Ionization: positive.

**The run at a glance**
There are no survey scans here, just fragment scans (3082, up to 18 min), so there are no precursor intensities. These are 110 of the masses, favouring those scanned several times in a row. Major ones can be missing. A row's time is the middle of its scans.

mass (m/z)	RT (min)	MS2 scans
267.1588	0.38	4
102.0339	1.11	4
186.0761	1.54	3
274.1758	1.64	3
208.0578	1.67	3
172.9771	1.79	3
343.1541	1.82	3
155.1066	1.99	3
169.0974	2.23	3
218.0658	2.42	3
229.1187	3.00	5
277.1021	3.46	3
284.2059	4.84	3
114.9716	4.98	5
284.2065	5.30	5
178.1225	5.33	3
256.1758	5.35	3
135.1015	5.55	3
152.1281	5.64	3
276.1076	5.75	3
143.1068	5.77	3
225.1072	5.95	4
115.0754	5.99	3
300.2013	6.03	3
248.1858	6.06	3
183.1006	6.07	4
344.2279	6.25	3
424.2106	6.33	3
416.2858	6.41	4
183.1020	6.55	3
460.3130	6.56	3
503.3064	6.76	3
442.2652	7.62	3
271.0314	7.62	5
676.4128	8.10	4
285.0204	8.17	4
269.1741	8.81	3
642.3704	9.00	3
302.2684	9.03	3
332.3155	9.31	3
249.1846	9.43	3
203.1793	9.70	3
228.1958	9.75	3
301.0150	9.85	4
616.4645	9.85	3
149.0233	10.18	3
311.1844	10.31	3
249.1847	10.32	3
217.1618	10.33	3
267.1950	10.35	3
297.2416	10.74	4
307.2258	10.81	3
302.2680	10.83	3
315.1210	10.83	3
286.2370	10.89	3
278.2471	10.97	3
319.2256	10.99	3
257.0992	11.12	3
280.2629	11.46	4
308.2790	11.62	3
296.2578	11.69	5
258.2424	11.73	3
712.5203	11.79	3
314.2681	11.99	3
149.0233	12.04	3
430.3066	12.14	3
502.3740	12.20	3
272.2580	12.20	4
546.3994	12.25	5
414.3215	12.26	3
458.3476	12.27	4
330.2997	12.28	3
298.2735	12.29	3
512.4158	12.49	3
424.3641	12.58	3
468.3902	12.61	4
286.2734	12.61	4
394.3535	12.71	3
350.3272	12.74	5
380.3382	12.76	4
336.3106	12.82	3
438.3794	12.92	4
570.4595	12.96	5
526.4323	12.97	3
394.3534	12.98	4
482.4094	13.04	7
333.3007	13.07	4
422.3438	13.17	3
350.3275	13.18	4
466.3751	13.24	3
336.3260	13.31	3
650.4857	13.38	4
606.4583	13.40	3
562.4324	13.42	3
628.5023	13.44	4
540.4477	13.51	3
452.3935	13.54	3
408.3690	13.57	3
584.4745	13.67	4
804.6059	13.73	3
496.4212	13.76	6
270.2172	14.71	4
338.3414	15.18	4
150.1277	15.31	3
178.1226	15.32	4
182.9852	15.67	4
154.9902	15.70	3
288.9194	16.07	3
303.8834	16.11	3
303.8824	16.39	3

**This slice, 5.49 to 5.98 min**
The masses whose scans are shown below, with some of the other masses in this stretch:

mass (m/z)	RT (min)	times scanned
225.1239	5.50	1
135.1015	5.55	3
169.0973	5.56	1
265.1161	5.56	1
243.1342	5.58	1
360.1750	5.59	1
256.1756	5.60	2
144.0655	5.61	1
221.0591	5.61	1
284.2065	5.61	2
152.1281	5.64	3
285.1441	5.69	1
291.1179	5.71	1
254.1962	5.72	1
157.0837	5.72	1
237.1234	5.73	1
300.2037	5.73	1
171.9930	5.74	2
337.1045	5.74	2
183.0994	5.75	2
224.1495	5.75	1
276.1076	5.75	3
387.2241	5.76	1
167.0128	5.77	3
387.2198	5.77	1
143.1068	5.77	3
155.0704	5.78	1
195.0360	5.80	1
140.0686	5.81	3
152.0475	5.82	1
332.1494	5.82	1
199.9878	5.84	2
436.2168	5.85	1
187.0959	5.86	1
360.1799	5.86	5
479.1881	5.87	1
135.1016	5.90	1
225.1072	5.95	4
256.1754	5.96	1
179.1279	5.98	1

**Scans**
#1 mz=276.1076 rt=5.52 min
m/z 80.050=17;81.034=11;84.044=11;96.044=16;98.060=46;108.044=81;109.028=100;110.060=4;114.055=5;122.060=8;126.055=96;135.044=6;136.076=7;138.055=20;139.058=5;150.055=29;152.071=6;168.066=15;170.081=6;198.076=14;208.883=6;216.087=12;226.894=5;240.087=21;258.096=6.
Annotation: Fragments: 240.087 C11H14NO5+, 150.055 C8H8NO2+, 126.055 C6H8NO2+, 109.028 C6H5O2+, 108.044 C6H6NO+, 98.060 C5H8NO+. Composition C11H18NO7+; not identified further. (p = 0.99)

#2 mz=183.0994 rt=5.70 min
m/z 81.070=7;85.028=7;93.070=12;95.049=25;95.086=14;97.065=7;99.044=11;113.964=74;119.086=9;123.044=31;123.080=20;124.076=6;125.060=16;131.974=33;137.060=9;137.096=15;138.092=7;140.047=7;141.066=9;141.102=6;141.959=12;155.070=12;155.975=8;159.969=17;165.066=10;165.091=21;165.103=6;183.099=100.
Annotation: Ion formula probably C6H11N6O+. This scan alone may not settle the call.

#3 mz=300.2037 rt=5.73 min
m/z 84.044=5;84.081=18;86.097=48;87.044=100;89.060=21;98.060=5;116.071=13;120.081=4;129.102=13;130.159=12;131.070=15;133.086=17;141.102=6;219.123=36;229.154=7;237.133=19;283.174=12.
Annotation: Assigned product ions: 237.133 C10H21O6+, 219.123 C10H19O5+, 133.086 C6H13O3+, 131.070 C6H11O3+, 89.060 C4H9O2+, 87.044 C4H7O2+. Composition C12H30NO7+; not identified further. (p = 1.00) Likely class: Organooxygen compounds.

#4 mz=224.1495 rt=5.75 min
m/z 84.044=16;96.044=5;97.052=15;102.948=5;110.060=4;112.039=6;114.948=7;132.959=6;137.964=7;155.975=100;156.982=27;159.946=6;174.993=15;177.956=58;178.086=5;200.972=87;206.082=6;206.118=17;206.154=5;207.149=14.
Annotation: Ion formula probably C9H22NO5+. Another ion of the same compound would help confirm this.

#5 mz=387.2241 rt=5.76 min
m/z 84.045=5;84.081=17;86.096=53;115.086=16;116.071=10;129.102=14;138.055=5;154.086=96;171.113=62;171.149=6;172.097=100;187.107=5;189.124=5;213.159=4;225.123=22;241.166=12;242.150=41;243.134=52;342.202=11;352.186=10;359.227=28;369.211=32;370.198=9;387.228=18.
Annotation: Fragments: 172.097 C8H14NO3+, 154.086 C8H12NO2+. Ion C17H31N4O6+, likely [M+H]+ of C17H30N4O6; structure open. (p = 0.85)

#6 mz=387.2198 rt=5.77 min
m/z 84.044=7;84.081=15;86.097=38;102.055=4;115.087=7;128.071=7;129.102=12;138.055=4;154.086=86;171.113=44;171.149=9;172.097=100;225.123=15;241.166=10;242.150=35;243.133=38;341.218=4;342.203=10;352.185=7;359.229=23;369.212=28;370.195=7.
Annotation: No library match. No confident formula. By mass alone: 115.087 C5H11N2O+, 86.097 C5H12N+, 84.081 C5H10N+, 84.044 C4H6NO+. Commonly read as 86.097 (leucine or isoleucine immonium), 84.081 (lysine or pipecolate immonium), though other structures fit.

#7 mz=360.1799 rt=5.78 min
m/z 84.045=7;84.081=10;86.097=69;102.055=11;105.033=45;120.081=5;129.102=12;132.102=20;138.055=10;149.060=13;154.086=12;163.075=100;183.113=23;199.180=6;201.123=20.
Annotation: Assigned product ions: 163.075 C10H11O2+, 154.086 C8H12NO2+, 149.060 C9H9O2+, 105.033 C7H5O+. Composition C20H26NO5+; not identified further. (p = 1.00) Likely class: Benzene and substituted derivatives.

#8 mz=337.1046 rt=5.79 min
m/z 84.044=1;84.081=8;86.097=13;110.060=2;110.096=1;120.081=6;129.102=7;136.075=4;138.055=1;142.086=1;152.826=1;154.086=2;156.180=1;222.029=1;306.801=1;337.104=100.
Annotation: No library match. No confident formula. By mass alone: 138.055 C7H8NO2+, 120.081 C8H10N+, 110.096 C7H12N+, 86.097 C5H12N+, 84.081 C5H10N+. Commonly read as 120.081 (phenylalanine immonium), 86.097 (leucine or isoleucine immonium), 84.081 (lysine or pipecolate immonium), though other structures fit.

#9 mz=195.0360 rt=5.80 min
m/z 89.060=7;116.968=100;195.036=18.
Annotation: Likely inorganic or metal-containing ion. (p = 0.80)

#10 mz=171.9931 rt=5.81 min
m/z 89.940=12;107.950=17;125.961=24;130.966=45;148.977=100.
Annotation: Likely inorganic or metal-containing ion. (p = 0.80)

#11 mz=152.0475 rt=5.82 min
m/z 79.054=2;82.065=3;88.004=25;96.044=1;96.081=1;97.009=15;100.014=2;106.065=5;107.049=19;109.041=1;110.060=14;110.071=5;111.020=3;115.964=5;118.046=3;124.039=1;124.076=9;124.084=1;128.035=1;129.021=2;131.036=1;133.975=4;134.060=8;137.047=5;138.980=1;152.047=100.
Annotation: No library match. No confident formula. By mass alone: 79.054 C6H7+.

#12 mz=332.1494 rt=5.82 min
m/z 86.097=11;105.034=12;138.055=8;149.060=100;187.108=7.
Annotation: Assigned ions: 149.060 C9H9O2+, 138.055 C7H8NO2+, 105.034 C7H5O+, 86.097 C5H12N+. Ion formula probably C18H22NO5+. (p = 0.88).
Structure candidates for C18H18O5 [M+NH4]+, most likely first: Diethylene glycol dibenzoate, O=C(OCCOCCOC(=O)c1ccccc1)c1ccccc1: 26%; other: 74%

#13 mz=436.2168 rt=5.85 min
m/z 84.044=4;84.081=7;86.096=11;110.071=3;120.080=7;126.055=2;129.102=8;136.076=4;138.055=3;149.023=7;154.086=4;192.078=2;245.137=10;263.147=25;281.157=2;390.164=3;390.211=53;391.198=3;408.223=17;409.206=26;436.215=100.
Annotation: Fragment formulas: 409.206 C17H30N4NaO6+, 408.223 C17H31N5NaO5+, 390.211 C17H29N5NaO4+, 86.096 C5H12N+. Ion formula probably C18H31N5NaO6+. (p = 0.54)

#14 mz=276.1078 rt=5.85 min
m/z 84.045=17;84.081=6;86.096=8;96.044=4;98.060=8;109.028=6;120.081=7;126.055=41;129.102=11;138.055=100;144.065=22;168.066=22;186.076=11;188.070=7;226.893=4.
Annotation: [M+H-H2O]+ of C11H19NO8, probably N-Acetylmuramic Acid, CC(=O)NC1C(O)OC(CO)C(O)C1OC(C)C(=O)O. (p = 0.75).
Structure candidates, most likely first: N-Acetylmuramic Acid, CC(=O)NC1C(O)OC(CO)C(O)C1OC(C)C(=O)O as [M+H-H2O]+: 75%; CC(O)=NC1C2OCC(O2)C(O)C1OC(C)C(=O)O as [M+H]+: 13%; other: 12%

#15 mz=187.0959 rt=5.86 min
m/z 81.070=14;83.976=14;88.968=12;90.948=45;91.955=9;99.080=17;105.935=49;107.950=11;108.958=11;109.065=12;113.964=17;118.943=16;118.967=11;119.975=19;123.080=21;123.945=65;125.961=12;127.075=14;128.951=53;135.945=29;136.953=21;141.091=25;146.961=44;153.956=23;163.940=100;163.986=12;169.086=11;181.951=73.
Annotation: Likely inorganic or metal-containing ion. (p = 0.80)

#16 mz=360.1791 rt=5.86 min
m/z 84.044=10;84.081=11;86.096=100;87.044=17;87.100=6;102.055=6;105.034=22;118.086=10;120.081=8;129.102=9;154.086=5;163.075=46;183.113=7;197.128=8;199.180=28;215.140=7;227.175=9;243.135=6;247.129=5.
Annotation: Composition C20H26NO5+; not identified further. (p = 0.95) Likely class: Benzene and substituted derivatives. This scan alone may not settle the call.

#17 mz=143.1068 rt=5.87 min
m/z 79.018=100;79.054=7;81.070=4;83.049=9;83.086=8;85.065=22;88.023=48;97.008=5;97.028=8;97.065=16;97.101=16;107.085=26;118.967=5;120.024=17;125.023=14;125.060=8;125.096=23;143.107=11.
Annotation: Assigned ions: 125.096 C8H13O+, 107.085 C8H11+, 97.101 C7H13+, 97.065 C6H9O+, 85.065 C5H9O+, 83.049 C5H7O+. Ion C8H15O2+, likely [M+H]+ of C8H14O2; structure open.

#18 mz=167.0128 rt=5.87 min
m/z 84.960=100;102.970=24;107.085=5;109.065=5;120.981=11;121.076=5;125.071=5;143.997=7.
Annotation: Likely inorganic or metal-containing ion. (p = 0.80)

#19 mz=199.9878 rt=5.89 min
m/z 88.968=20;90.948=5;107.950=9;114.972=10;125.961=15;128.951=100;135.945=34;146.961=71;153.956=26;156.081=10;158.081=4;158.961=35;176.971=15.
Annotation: Likely inorganic or metal-containing ion. (p = 0.80)

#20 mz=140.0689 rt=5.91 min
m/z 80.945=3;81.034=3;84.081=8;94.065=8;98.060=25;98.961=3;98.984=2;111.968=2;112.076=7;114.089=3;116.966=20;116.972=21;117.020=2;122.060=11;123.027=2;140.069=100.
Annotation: Likely inorganic or metal-containing ion. This scan alone may not settle the call. (p = 0.54)

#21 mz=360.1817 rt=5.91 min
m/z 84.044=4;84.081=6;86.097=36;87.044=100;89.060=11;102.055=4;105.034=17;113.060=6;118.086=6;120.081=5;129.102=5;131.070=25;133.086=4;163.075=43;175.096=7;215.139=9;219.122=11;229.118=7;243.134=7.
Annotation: Composition C20H26NO5+; not identified further. (p = 0.92) Likely class: Benzene and substituted derivatives. This scan alone may not settle the call.

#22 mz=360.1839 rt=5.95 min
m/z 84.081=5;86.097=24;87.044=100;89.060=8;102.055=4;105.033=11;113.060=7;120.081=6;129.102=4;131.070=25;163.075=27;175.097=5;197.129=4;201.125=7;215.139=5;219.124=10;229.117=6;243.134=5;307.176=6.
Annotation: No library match. No confident formula. By mass alone: 120.081 C8H10N+, 89.060 C4H9O2+, 87.044 C4H7O2+, 86.097 C5H12N+, 84.081 C5H10N+. Commonly read as 86.097 (leucine or isoleucine immonium), though other structures fit.

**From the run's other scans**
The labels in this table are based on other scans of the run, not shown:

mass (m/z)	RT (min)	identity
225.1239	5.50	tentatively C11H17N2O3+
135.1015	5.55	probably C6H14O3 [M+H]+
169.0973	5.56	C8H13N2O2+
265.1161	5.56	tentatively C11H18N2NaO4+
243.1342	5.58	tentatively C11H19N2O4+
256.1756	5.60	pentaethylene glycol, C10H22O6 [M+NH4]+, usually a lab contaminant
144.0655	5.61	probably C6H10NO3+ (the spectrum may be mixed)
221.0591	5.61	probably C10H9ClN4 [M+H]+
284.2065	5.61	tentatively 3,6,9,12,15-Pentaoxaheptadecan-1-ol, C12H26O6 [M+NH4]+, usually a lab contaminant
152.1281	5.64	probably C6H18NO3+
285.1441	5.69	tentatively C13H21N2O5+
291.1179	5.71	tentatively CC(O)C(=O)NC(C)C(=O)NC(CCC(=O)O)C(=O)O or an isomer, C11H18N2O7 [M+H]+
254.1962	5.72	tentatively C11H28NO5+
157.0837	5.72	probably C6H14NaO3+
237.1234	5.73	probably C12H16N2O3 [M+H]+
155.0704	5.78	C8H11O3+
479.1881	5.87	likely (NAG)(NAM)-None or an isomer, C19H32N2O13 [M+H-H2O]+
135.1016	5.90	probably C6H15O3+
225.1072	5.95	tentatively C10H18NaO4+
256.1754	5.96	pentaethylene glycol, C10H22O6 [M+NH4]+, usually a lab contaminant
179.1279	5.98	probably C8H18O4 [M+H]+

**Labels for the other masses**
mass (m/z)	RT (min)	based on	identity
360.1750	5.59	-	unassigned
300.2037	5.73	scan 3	C12H30NO7+, in a PEG-type series, so probably a contaminant
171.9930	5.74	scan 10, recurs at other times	probably an inorganic or metal-containing ion (perhaps background, or a peak's tail)
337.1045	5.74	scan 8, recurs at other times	unassigned (perhaps background, or a peak's tail)
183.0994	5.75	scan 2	tentatively C6H11N6O+
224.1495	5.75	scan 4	tentatively C9H22NO5+
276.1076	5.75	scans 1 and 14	likely N-Acetylmuramic Acid, C11H19NO8 [M+H-H2O]+
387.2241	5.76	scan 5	probably C17H30N4O6 [M+H]+
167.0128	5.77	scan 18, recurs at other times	probably an inorganic or metal-containing ion (perhaps background, or a peak's tail)
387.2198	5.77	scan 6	unassigned
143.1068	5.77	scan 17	probably C8H14O2 [M+H]+
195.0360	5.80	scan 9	probably an inorganic or metal-containing ion
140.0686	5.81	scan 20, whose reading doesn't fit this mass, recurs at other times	unassigned (perhaps background, or a peak's tail)
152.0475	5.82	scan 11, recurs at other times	unassigned (perhaps background, or a peak's tail)
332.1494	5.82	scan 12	tentatively C18H22NO5+
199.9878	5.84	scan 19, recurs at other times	probably an inorganic or metal-containing ion (perhaps background, or a peak's tail)
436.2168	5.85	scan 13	tentatively C18H31N5NaO6+
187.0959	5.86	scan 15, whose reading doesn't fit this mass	unassigned
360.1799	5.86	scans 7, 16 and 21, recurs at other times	C20H26NO5+ (perhaps background, or a peak's tail)